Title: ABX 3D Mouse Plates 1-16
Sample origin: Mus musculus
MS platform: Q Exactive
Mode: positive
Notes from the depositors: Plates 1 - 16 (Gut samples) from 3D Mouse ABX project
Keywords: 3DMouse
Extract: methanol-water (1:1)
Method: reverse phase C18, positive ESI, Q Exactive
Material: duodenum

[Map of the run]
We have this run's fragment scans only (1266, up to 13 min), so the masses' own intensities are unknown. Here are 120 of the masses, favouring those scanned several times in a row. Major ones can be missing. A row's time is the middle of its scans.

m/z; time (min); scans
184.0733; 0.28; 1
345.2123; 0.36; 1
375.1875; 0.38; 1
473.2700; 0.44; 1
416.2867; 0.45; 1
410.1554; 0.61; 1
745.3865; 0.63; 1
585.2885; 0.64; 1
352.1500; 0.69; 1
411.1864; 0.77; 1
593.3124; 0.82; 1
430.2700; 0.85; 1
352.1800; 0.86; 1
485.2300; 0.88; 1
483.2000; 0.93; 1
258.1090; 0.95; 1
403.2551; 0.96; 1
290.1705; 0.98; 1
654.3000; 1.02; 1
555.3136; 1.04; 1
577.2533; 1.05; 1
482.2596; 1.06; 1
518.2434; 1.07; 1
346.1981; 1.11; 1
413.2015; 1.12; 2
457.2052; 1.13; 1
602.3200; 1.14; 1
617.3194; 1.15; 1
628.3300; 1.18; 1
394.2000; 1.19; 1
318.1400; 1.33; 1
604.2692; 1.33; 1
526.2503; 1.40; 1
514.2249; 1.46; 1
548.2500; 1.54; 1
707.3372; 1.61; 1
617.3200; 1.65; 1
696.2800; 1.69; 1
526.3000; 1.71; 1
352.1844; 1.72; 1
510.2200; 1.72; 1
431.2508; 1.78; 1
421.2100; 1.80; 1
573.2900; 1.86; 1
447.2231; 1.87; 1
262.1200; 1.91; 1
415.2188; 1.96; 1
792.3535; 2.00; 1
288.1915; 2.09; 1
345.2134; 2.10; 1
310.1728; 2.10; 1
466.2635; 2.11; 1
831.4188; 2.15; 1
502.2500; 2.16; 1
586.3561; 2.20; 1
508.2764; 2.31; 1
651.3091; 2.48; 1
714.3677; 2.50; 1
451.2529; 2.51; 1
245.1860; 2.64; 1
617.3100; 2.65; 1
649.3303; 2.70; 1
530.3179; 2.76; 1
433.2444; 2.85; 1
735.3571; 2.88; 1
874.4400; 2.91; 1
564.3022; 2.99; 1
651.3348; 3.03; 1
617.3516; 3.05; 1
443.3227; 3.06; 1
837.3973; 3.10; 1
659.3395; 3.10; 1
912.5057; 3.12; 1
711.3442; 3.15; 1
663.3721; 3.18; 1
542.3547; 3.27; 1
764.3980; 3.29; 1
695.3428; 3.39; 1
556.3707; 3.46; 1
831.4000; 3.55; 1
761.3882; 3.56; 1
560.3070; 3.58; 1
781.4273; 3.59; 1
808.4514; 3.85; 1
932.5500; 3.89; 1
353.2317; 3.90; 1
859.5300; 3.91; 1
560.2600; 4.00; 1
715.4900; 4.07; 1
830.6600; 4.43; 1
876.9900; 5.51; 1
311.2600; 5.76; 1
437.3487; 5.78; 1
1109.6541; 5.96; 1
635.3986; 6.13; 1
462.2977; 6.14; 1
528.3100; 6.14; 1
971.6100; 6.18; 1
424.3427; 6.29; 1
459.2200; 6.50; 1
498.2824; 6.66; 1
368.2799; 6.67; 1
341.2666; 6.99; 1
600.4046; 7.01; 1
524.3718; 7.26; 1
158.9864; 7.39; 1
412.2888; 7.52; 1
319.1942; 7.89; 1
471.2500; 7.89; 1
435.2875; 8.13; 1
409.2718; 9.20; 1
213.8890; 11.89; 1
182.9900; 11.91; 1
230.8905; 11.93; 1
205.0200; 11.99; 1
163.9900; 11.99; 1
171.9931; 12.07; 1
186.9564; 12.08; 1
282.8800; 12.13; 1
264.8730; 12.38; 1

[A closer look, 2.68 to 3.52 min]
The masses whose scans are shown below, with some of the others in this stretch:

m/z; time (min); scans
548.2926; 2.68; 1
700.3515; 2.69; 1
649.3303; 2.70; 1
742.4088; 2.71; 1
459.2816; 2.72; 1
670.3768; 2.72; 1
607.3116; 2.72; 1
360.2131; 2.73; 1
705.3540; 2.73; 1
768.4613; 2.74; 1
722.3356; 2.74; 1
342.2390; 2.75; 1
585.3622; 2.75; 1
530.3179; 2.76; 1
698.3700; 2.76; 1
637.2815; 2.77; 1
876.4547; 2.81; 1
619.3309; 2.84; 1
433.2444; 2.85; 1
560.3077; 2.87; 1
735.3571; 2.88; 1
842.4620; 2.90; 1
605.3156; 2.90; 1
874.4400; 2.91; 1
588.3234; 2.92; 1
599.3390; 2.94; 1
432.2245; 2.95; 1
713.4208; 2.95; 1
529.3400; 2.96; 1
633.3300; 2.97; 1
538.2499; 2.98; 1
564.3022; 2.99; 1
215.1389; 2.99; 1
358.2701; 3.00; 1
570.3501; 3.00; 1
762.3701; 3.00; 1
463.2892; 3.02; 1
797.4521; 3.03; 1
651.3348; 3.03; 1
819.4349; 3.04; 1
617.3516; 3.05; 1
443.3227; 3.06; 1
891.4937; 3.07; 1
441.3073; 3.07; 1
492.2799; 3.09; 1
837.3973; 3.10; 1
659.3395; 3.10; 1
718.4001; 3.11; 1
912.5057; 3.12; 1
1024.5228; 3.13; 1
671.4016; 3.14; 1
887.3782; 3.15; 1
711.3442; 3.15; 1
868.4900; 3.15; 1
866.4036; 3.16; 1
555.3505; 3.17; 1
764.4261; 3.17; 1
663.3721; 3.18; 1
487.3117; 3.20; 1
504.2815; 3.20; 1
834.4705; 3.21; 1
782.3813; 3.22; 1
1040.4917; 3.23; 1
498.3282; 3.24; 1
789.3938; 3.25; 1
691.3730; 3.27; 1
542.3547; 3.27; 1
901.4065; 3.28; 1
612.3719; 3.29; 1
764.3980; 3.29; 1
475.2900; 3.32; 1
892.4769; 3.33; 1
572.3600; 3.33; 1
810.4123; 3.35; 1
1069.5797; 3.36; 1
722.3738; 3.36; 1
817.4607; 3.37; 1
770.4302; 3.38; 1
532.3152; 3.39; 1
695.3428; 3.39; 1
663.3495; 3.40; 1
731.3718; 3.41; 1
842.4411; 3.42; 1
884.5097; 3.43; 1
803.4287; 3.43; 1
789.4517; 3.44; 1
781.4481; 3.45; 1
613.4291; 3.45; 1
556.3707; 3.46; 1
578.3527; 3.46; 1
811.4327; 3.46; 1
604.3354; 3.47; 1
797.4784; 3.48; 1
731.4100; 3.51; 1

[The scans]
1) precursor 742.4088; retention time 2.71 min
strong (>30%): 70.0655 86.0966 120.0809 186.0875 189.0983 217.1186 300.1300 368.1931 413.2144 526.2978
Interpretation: Low-mass fragments fit 120.0809 C8H10N+, 86.0966 C5H12N+, 70.0655 C4H8N+. Possible markers: 120.0809 (phenylalanine immonium), 86.0966 (leucine or isoleucine immonium), 70.0655 (proline immonium).

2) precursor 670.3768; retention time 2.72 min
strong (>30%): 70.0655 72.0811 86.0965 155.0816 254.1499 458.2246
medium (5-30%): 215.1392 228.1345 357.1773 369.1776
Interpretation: Low-mass fragments fit 155.0816 C7H11N2O2+, 86.0965 C5H12N+, 72.0811 C4H10N+, 70.0655 C4H8N+. Possible markers: 86.0965 (leucine or isoleucine immonium), 70.0655 (proline immonium).

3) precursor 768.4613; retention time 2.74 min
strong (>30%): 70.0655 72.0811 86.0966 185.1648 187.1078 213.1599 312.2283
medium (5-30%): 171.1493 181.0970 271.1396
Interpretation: Low-mass fragments fit 171.1493 C9H19N2O+, 86.0966 C5H12N+, 72.0811 C4H10N+, 70.0655 C4H8N+. Possible markers: 86.0966 (leucine or isoleucine immonium), 70.0655 (proline immonium).

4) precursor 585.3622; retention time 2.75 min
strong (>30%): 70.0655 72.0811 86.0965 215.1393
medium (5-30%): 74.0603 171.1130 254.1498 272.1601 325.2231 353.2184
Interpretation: Ion C27H49N6O8+, likely [M+H]+ of C27H48N6O8; structure open. Likely class: Polypeptides.
Assigned peaks:
272.1601 = C12H22N3O4+
254.1498 = C12H20N3O3+
215.1393 = C10H19N2O3+
171.1130 = C8H15N2O2+
86.0965 = C5H12N+
74.0603 = C3H8NO+
72.0811 = C4H10N+
70.0655 = C4H8N+

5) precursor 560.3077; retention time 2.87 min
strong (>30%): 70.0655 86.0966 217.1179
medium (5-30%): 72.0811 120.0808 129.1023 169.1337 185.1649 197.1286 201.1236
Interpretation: Ion C28H42N5O7+, likely [M+H]+ of C28H41N5O7; structure open. Likely class: Polypeptides.
Assigned peaks:
217.1179 = C9H17N2O4+
201.1236 = C9H17N2O3+
197.1286 = C10H17N2O2+
185.1649 = C10H21N2O+
169.1337 = C9H17N2O+
120.0808 = C8H10N+
86.0966 = C5H12N+
72.0811 = C4H10N+
70.0655 = C4H8N+
Chance of each structure for C28H41N5O7 [M+H]+:
CC(C)C(N)C(=O)N1CCCC1C(=O)NC(Cc1ccccc1)C(=O)N1CCCC1C(=O)NC(C(=O)O)C(C)O (in silico) 0.10
CC(C)C(NC(=O)C1CCCN1)C(=O)NC(Cc1ccccc1)C(=O)N1CCCC1C(=O)NC(C(=O)O)C(C)O (in silico) 0.05
none of these 0.85

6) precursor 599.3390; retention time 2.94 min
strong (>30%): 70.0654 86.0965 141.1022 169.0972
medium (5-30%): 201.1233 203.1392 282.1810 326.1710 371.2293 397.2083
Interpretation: Ion C27H47N6O9+, likely [M+H]+ of C27H46N6O9; structure open. Likely class: Polypeptides.
Assigned peaks:
397.2083 = C18H29N4O6+
326.1710 = C15H24N3O5+
282.1810 = C14H24N3O3+
203.1392 = C9H19N2O3+
201.1233 = C9H17N2O3+
169.0972 = C8H13N2O2+
141.1022 = C7H13N2O+
86.0965 = C5H12N+
70.0654 = C4H8N+

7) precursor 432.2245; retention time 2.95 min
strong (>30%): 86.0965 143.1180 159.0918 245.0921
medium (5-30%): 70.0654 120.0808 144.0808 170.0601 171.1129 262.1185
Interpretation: Ion C21H30N5O5+, likely [M+H]+ of C21H29N5O5; structure open. Likely class: Polypeptides.
Assigned peaks:
262.1185 = C13H16N3O3+
245.0921 = C13H13N2O3+
171.1129 = C8H15N2O2+
170.0601 = C11H8NO+
159.0918 = C10H11N2+
144.0808 = C10H10N+
143.1180 = C7H15N2O+
120.0808 = C8H10N+
86.0965 = C5H12N+
70.0654 = C4H8N+

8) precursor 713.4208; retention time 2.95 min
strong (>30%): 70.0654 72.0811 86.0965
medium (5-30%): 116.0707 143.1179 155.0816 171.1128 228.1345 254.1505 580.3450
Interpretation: Best ion formula, uncertain: C34H62N2NaO12+. This ion alone may not settle the call.
Assigned peaks:
580.3450 = C29H51NNaO9+
254.1505 = C14H22O4+•
171.1128 = C8H15N2O2+
155.0816 = C7H11N2O2+
143.1179 = C7H15N2O+
116.0707 = C5H10NO2+
86.0965 = C5H12N+
72.0811 = C4H10N+
70.0654 = C4H8N+

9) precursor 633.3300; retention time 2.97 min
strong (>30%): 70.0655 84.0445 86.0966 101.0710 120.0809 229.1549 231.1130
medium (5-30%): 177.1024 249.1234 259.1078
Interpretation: Candidate ion formulas, none certain: C23H49N6O14+ 0.11. Low-mass fragments fit 120.0809 C8H10N+, 101.0710 C4H9N2O+, 86.0966 C5H12N+, 84.0445 C4H6NO+, 70.0655 C4H8N+. Possible markers: 120.0809 (phenylalanine immonium), 86.0966 (leucine or isoleucine immonium), 84.0445 (glutamate or glutamine fragment).

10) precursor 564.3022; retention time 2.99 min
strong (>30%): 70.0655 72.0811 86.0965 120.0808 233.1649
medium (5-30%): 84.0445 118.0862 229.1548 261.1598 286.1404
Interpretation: Low-mass fragments fit 120.0808 C8H10N+, 118.0862 C5H12NO2+, 86.0965 C5H12N+, 84.0445 C4H6NO+, 72.0811 C4H10N+, 70.0655 C4H8N+. Possible markers: 120.0808 (phenylalanine immonium), 86.0965 (leucine or isoleucine immonium), 70.0655 (proline immonium).

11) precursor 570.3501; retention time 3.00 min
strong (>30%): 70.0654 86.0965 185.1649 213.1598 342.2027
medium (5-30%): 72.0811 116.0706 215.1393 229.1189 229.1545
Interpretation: Ion C27H48N5O8+, likely [M+H]+ of C27H47N5O8; structure open. Likely class: Carboxylic acids and derivatives.
Assigned peaks:
342.2027 = C16H28N3O5+
229.1545 = C11H21N2O3+
229.1189 = C10H17N2O4+
215.1393 = C10H19N2O3+
213.1598 = C11H21N2O2+
185.1649 = C10H21N2O+
116.0706 = C5H10NO2+
86.0965 = C5H12N+
72.0811 = C4H10N+
70.0654 = C4H8N+

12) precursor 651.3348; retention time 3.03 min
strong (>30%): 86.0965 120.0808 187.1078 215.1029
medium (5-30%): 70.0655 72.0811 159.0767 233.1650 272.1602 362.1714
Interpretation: Best ion formula, uncertain: C30H47N6O10+. This ion alone may not settle the call.
Assigned peaks:
362.1714 = C18H24N3O5+
272.1602 = C12H22N3O4+
233.1650 = C14H21N2O+
215.1029 = C9H15N2O4+
187.1078 = C8H15N2O3+
159.0767 = C6H11N2O3+
120.0808 = C8H10N+
86.0965 = C5H12N+
72.0811 = C4H10N+
70.0655 = C4H8N+

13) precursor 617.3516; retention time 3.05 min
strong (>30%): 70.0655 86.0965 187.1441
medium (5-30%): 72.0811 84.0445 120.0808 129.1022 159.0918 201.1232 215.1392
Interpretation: Best ion formula, uncertain: C27H49N6O10+.
Assigned peaks:
215.1392 = C10H19N2O3+
201.1232 = C9H17N2O3+
187.1441 = C9H19N2O2+
159.0918 = C10H11N2+
120.0808 = C8H10N+
86.0965 = C5H12N+
84.0445 = C4H6NO+
72.0811 = C4H10N+
70.0655 = C4H8N+

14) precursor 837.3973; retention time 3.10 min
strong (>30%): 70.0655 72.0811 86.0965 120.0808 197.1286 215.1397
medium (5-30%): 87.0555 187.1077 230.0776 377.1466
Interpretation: Low-mass fragments fit 120.0808 C8H10N+, 87.0555 C3H7N2O+, 86.0965 C5H12N+, 72.0811 C4H10N+, 70.0655 C4H8N+. Possible markers: 120.0808 (phenylalanine immonium), 70.0655 (proline immonium).

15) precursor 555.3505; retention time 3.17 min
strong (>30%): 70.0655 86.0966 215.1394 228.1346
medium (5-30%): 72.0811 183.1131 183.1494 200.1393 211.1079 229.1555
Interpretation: Ion C26H47N6O7+, likely [M+H]+ of C26H46N6O7; structure open.
Assigned peaks:
229.1555 = C11H21N2O3+
228.1346 = C10H18N3O3+
215.1394 = C10H19N2O3+
211.1079 = C10H15N2O3+
200.1393 = C9H18N3O2+
183.1494 = C10H19N2O+
183.1131 = C9H15N2O2+
86.0966 = C5H12N+
72.0811 = C4H10N+
70.0655 = C4H8N+

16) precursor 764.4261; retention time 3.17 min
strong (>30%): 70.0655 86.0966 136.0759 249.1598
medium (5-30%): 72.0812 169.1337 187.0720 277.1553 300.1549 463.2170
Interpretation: Low-mass fragments fit 169.1337 C9H17N2O+, 136.0759 C8H10NO+, 86.0966 C5H12N+, 72.0812 C4H10N+, 70.0655 C4H8N+. Possible markers: 136.0759 (tyrosine immonium), 86.0966 (leucine or isoleucine immonium), 70.0655 (proline immonium).

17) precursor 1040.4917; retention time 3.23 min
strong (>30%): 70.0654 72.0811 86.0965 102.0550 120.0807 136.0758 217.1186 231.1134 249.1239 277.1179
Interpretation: Low-mass fragments fit 136.0758 C8H10NO+, 120.0807 C8H10N+, 102.0550 C4H8NO2+, 86.0965 C5H12N+, 72.0811 C4H10N+, 70.0654 C4H8N+. Possible markers: 136.0758 (tyrosine immonium), 120.0807 (phenylalanine immonium), 86.0965 (leucine or isoleucine immonium).

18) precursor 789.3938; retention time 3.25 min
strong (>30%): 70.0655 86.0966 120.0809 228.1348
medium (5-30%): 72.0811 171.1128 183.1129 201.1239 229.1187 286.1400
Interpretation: Low-mass fragments fit 120.0809 C8H10N+, 86.0966 C5H12N+, 72.0811 C4H10N+, 70.0655 C4H8N+. Possible markers: 120.0809 (phenylalanine immonium), 86.0966 (leucine or isoleucine immonium), 70.0655 (proline immonium).

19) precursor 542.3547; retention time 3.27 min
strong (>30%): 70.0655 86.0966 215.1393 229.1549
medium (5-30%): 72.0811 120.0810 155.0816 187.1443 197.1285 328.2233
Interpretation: Ion C26H48N5O7+, likely [M+H]+ of C26H47N5O7; structure open. Likely class: Polypeptides.
Assigned peaks:
328.2233 = C16H30N3O4+
229.1549 = C11H21N2O3+
215.1393 = C10H19N2O3+
197.1285 = C10H17N2O2+
187.1443 = C9H19N2O2+
155.0816 = C7H11N2O2+
120.0810 = C8H10N+
86.0966 = C5H12N+
72.0811 = C4H10N+
70.0655 = C4H8N+

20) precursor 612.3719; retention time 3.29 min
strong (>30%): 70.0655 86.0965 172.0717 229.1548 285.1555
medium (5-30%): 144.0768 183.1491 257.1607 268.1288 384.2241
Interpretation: Ion C28H50N7O8+, likely [M+H]+ of C28H49N7O8; structure open.
Assigned peaks:
384.2241 = C17H30N5O5+
268.1288 = C12H18N3O4+
257.1607 = C11H21N4O3+
229.1548 = C11H21N2O3+
183.1491 = C10H19N2O+
172.0717 = C6H10N3O3+
144.0768 = C5H10N3O2+
86.0965 = C5H12N+
70.0655 = C4H8N+

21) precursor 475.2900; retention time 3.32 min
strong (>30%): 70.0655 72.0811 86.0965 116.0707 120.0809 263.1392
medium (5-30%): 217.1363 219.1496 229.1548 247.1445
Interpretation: Ion C25H39N4O5+, likely [M+H]+ of C25H38N4O5; structure open.
Assigned peaks:
263.1392 = C14H19N2O3+
247.1445 = C14H19N2O2+
229.1548 = C11H21N2O3+
219.1496 = C13H19N2O+
120.0809 = C8H10N+
116.0707 = C5H10NO2+
86.0965 = C5H12N+
72.0811 = C4H10N+
70.0655 = C4H8N+

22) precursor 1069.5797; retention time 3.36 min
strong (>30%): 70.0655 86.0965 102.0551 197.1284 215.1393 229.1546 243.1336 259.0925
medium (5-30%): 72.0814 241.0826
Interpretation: Low-mass fragments fit 102.0551 C4H8NO2+, 86.0965 C5H12N+, 72.0814 C4H10N+, 70.0655 C4H8N+. Possible markers: 86.0965 (leucine or isoleucine immonium), 70.0655 (proline immonium).

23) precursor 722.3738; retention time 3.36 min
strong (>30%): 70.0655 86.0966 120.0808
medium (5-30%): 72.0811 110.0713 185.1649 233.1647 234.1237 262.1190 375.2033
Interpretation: Low-mass fragments fit 120.0808 C8H10N+, 110.0713 C5H8N3+, 86.0966 C5H12N+, 72.0811 C4H10N+, 70.0655 C4H8N+. Possible markers: 120.0808 (phenylalanine immonium), 86.0966 (leucine or isoleucine immonium), 70.0655 (proline immonium).

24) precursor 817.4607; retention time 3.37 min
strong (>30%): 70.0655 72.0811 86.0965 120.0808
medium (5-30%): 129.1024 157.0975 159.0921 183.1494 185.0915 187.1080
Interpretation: Low-mass fragments fit 159.0921 C10H11N2+, 157.0975 C7H13N2O2+, 120.0808 C8H10N+, 86.0965 C5H12N+, 72.0811 C4H10N+, 70.0655 C4H8N+. Possible markers: 159.0921 (tryptophan immonium), 120.0808 (phenylalanine immonium), 86.0965 (leucine or isoleucine immonium).

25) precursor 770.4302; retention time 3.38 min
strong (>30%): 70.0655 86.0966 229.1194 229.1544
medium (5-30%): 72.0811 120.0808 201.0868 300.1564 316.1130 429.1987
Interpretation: Low-mass fragments fit 120.0808 C8H10N+, 86.0966 C5H12N+, 72.0811 C4H10N+, 70.0655 C4H8N+. Possible markers: 120.0808 (phenylalanine immonium), 86.0966 (leucine or isoleucine immonium), 70.0655 (proline immonium).

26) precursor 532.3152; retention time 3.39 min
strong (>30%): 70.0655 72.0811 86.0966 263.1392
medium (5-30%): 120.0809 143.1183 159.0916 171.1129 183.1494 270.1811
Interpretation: Ion C27H42N5O6+, likely [M+H]+ of C27H41N5O6; structure open.
Assigned peaks:
270.1811 = C13H24N3O3+
263.1392 = C14H19N2O3+
183.1494 = C10H19N2O+
171.1129 = C8H15N2O2+
159.0916 = C10H11N2+
143.1183 = C7H15N2O+
120.0809 = C8H10N+
86.0966 = C5H12N+
72.0811 = C4H10N+
70.0655 = C4H8N+

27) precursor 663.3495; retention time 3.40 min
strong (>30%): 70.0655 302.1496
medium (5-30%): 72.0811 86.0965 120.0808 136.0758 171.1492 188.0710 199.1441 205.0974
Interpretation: Ion C35H47N6O7+, likely [M+H]+ of C35H46N6O7; structure open. Likely class: Polypeptides.
Assigned peaks:
302.1496 = C16H20N3O3+
205.0974 = C11H13N2O2+
199.1441 = C10H19N2O2+
188.0710 = C11H10NO2+
171.1492 = C9H19N2O+
136.0758 = C8H10NO+
120.0808 = C8H10N+
86.0965 = C5H12N+
72.0811 = C4H10N+
70.0655 = C4H8N+
Chance of each structure for C35H46N6O7 [M+H]+:
Tynorphin, CC(C)C(N)C(=O)NC(C(=O)NC(Cc1ccc(O)cc1)C(=O)N1CCCC1C(=O)NC(Cc1c[nH]c2ccccc12)C(=O)O)C(C)C 0.48
none of these 0.52

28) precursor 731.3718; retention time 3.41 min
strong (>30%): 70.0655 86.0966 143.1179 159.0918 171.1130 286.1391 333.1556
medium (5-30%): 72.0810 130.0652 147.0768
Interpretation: Low-mass fragments fit 171.1130 C8H15N2O2+, 159.0918 C10H11N2+, 147.0768 C5H11N2O3+, 143.1179 C7H15N2O+, 130.0652 C9H8N+, 86.0966 C5H12N+, 72.0810 C4H10N+, 70.0655 C4H8N+. Possible markers: 159.0918 (tryptophan immonium), 130.0652 (indole methylene), 86.0966 (leucine or isoleucine immonium).

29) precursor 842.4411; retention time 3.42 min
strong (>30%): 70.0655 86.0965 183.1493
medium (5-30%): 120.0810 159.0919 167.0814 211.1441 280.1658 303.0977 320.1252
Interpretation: Best ion formula, uncertain: C40H60N9O11+. This ion alone may not settle the call.
Assigned peaks:
280.1658 = C14H22N3O3+
211.1441 = C11H19N2O2+
183.1493 = C10H19N2O+
167.0814 = C8H11N2O2+
159.0919 = C10H11N2+
120.0810 = C8H10N+
86.0965 = C5H12N+
70.0655 = C4H8N+

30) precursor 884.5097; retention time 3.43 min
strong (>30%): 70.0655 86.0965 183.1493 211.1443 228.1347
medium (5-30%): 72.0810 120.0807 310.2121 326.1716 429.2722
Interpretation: Low-mass fragments fit 120.0807 C8H10N+, 86.0965 C5H12N+, 72.0810 C4H10N+, 70.0655 C4H8N+. Possible markers: 120.0807 (phenylalanine immonium), 86.0965 (leucine or isoleucine immonium), 70.0655 (proline immonium).

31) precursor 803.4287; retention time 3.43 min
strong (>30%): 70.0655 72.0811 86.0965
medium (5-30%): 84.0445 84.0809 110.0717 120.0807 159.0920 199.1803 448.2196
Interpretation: Low-mass fragments fit 159.0920 C10H11N2+, 120.0807 C8H10N+, 86.0965 C5H12N+, 84.0809 C5H10N+, 84.0445 C4H6NO+, 72.0811 C4H10N+, 70.0655 C4H8N+. Possible markers: 159.0920 (tryptophan immonium), 120.0807 (phenylalanine immonium), 86.0965 (leucine or isoleucine immonium).

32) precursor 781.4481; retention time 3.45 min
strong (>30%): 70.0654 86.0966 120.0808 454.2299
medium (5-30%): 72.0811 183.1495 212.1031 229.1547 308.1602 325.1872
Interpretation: Low-mass fragments fit 120.0808 C8H10N+, 86.0966 C5H12N+, 72.0811 C4H10N+, 70.0654 C4H8N+. Possible markers: 120.0808 (phenylalanine immonium), 86.0966 (leucine or isoleucine immonium), 70.0654 (proline immonium).

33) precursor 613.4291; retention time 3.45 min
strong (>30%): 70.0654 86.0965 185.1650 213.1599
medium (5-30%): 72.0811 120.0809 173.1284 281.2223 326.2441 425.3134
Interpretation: Low-mass fragments fit 120.0809 C8H10N+, 86.0965 C5H12N+, 72.0811 C4H10N+, 70.0654 C4H8N+. Possible markers: 86.0965 (leucine or isoleucine immonium), 70.0654 (proline immonium).

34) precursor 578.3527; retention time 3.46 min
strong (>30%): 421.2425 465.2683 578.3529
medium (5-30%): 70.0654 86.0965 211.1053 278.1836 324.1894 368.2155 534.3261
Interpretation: Ion C27H49N5NaO7+, likely [M+Na]+ of C27H49N5O7; structure open.
Assigned peaks:
578.3529 = precursor
534.3261 = C25H45N5NaO6+
465.2683 = C21H38N4NaO6+
421.2425 = C19H34N4NaO5+
211.1053 = C8H16N2NaO3+
86.0965 = C5H12N+
70.0654 = C4H8N+

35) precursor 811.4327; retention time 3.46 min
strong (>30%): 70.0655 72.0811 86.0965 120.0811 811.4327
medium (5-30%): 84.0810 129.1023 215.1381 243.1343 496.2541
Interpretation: Ion C38H60N8NaO10+, likely [M+Na]+ of C38H60N8O10; structure open. Likely class: Polypeptides. This ion alone may not settle the call.
Assigned peaks:
811.4327 = precursor
243.1343 = C11H19N2O4+
120.0811 = C8H10N+
86.0965 = C5H12N+
84.0810 = C5H10N+
72.0811 = C4H10N+
70.0655 = C4H8N+

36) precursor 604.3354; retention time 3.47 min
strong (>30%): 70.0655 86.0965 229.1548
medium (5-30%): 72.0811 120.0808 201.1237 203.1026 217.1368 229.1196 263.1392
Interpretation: Low-mass fragments fit 120.0808 C8H10N+, 86.0965 C5H12N+, 72.0811 C4H10N+, 70.0655 C4H8N+. Possible markers: 120.0808 (phenylalanine immonium), 86.0965 (leucine or isoleucine immonium), 70.0655 (proline immonium).

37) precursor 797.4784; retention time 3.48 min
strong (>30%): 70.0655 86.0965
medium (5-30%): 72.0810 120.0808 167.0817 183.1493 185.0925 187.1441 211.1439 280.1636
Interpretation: Low-mass fragments fit 167.0817 C8H11N2O2+, 120.0808 C8H10N+, 86.0965 C5H12N+, 72.0810 C4H10N+, 70.0655 C4H8N+. Possible markers: 120.0808 (phenylalanine immonium), 86.0965 (leucine or isoleucine immonium), 70.0655 (proline immonium).

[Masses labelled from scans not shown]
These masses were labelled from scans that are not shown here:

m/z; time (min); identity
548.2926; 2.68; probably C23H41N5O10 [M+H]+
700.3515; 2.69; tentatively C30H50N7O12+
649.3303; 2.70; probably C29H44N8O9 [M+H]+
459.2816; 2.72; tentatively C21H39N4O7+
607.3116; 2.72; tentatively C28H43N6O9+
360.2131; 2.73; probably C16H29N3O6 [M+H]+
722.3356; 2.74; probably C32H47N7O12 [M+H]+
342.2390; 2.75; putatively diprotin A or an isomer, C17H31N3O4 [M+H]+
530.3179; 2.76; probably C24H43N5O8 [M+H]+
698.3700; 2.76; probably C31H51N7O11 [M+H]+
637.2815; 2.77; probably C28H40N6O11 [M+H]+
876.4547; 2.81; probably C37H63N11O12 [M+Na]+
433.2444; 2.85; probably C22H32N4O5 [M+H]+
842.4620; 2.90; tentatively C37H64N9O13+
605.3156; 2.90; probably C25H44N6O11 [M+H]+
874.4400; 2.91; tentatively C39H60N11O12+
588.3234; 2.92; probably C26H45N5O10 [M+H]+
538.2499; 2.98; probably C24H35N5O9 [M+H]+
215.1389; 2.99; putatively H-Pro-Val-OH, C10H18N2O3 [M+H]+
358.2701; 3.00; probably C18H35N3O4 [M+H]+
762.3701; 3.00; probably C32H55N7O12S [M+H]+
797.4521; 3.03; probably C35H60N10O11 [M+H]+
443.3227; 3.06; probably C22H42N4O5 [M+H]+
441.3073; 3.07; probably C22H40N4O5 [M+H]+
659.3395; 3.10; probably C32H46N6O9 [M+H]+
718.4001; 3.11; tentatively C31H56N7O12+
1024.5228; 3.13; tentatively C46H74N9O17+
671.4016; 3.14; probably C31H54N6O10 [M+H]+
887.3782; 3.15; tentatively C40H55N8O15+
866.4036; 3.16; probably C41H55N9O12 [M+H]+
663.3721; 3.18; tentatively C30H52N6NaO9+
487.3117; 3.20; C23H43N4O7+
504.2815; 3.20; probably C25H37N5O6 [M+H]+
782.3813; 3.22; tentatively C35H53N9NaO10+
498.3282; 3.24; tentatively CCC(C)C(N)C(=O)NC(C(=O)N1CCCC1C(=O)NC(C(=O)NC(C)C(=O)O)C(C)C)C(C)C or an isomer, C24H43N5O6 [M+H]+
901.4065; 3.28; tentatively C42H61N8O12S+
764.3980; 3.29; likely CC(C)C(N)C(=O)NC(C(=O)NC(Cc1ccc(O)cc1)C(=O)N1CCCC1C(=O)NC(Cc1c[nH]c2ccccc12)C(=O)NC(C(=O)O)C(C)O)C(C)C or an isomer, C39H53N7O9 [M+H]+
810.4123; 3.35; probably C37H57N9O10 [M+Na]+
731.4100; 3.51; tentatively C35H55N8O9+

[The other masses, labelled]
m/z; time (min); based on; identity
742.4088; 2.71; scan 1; unlabelled
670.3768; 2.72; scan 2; unlabelled
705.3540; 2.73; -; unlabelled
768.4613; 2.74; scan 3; unlabelled
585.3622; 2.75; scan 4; probably C27H48N6O8 [M+H]+
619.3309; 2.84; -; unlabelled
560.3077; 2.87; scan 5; probably C28H41N5O7 [M+H]+
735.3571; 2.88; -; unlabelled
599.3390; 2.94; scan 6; probably C27H46N6O9 [M+H]+
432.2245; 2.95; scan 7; probably C21H29N5O5 [M+H]+
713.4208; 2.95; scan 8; tentatively C34H62N2NaO12+
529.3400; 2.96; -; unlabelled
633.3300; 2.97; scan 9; unlabelled
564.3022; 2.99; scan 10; unlabelled
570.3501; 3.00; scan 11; probably C27H47N5O8 [M+H]+
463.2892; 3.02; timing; probably [M+Na]+ of the molecule that gives 441.3073 (C22H40N4O5)
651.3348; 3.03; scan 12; tentatively C30H47N6O10+
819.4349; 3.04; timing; probably [M+Na]+ of the molecule that gives 797.4521 (C35H60N10O11)
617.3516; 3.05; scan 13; tentatively C27H49N6O10+
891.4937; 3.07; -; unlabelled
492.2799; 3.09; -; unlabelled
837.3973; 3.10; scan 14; unlabelled
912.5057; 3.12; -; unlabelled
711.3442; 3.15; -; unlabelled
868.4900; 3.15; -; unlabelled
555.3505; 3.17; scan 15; probably C26H46N6O7 [M+H]+
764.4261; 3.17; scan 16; unlabelled
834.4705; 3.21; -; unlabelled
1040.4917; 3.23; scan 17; unlabelled
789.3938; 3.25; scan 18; unlabelled
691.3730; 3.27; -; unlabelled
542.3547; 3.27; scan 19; probably C26H47N5O7 [M+H]+
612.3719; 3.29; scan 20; probably C28H49N7O8 [M+H]+
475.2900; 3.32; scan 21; probably C25H38N4O5 [M+H]+
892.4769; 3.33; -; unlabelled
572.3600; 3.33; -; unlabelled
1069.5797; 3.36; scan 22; unlabelled
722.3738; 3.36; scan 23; unlabelled
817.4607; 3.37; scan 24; unlabelled
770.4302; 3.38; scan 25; unlabelled
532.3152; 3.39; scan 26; probably C27H41N5O6 [M+H]+
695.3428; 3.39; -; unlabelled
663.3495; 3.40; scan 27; probably C35H46N6O7 [M+H]+
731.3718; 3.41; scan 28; unlabelled
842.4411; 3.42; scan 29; tentatively C40H60N9O11+
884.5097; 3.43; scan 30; unlabelled
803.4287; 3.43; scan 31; unlabelled
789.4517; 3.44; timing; probably [M+H]+ of the molecule that gives 811.4327 (C38H60N8O10)
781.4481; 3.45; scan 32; unlabelled
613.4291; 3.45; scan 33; unlabelled
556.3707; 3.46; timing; probably [M+H]+ of the molecule that gives 578.3527 (C27H49N5O7)
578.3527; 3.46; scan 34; probably C27H49N5O7 [M+Na]+
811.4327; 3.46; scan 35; probably C38H60N8O10 [M+Na]+
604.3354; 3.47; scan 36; unlabelled
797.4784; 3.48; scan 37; unlabelled

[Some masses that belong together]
- At 3.03 min, 2 masses probably come from one molecule, C35H60N10O11: 797.4521 [M+H]+ and 819.4349 [M+Na]+.
- At 3.07 min, 2 masses probably come from one molecule, C22H40N4O5: 441.3073 [M+H]+ and 463.2892 [M+Na]+.
- At 3.46 min, 2 masses probably come from one molecule, C27H49N5O7: 578.3527 [M+Na]+ and 556.3707 [M+H]+.
- At 3.46 min, 2 masses probably come from one molecule, C38H60N8O10: 811.4327 [M+Na]+ and 789.4517 [M+H]+.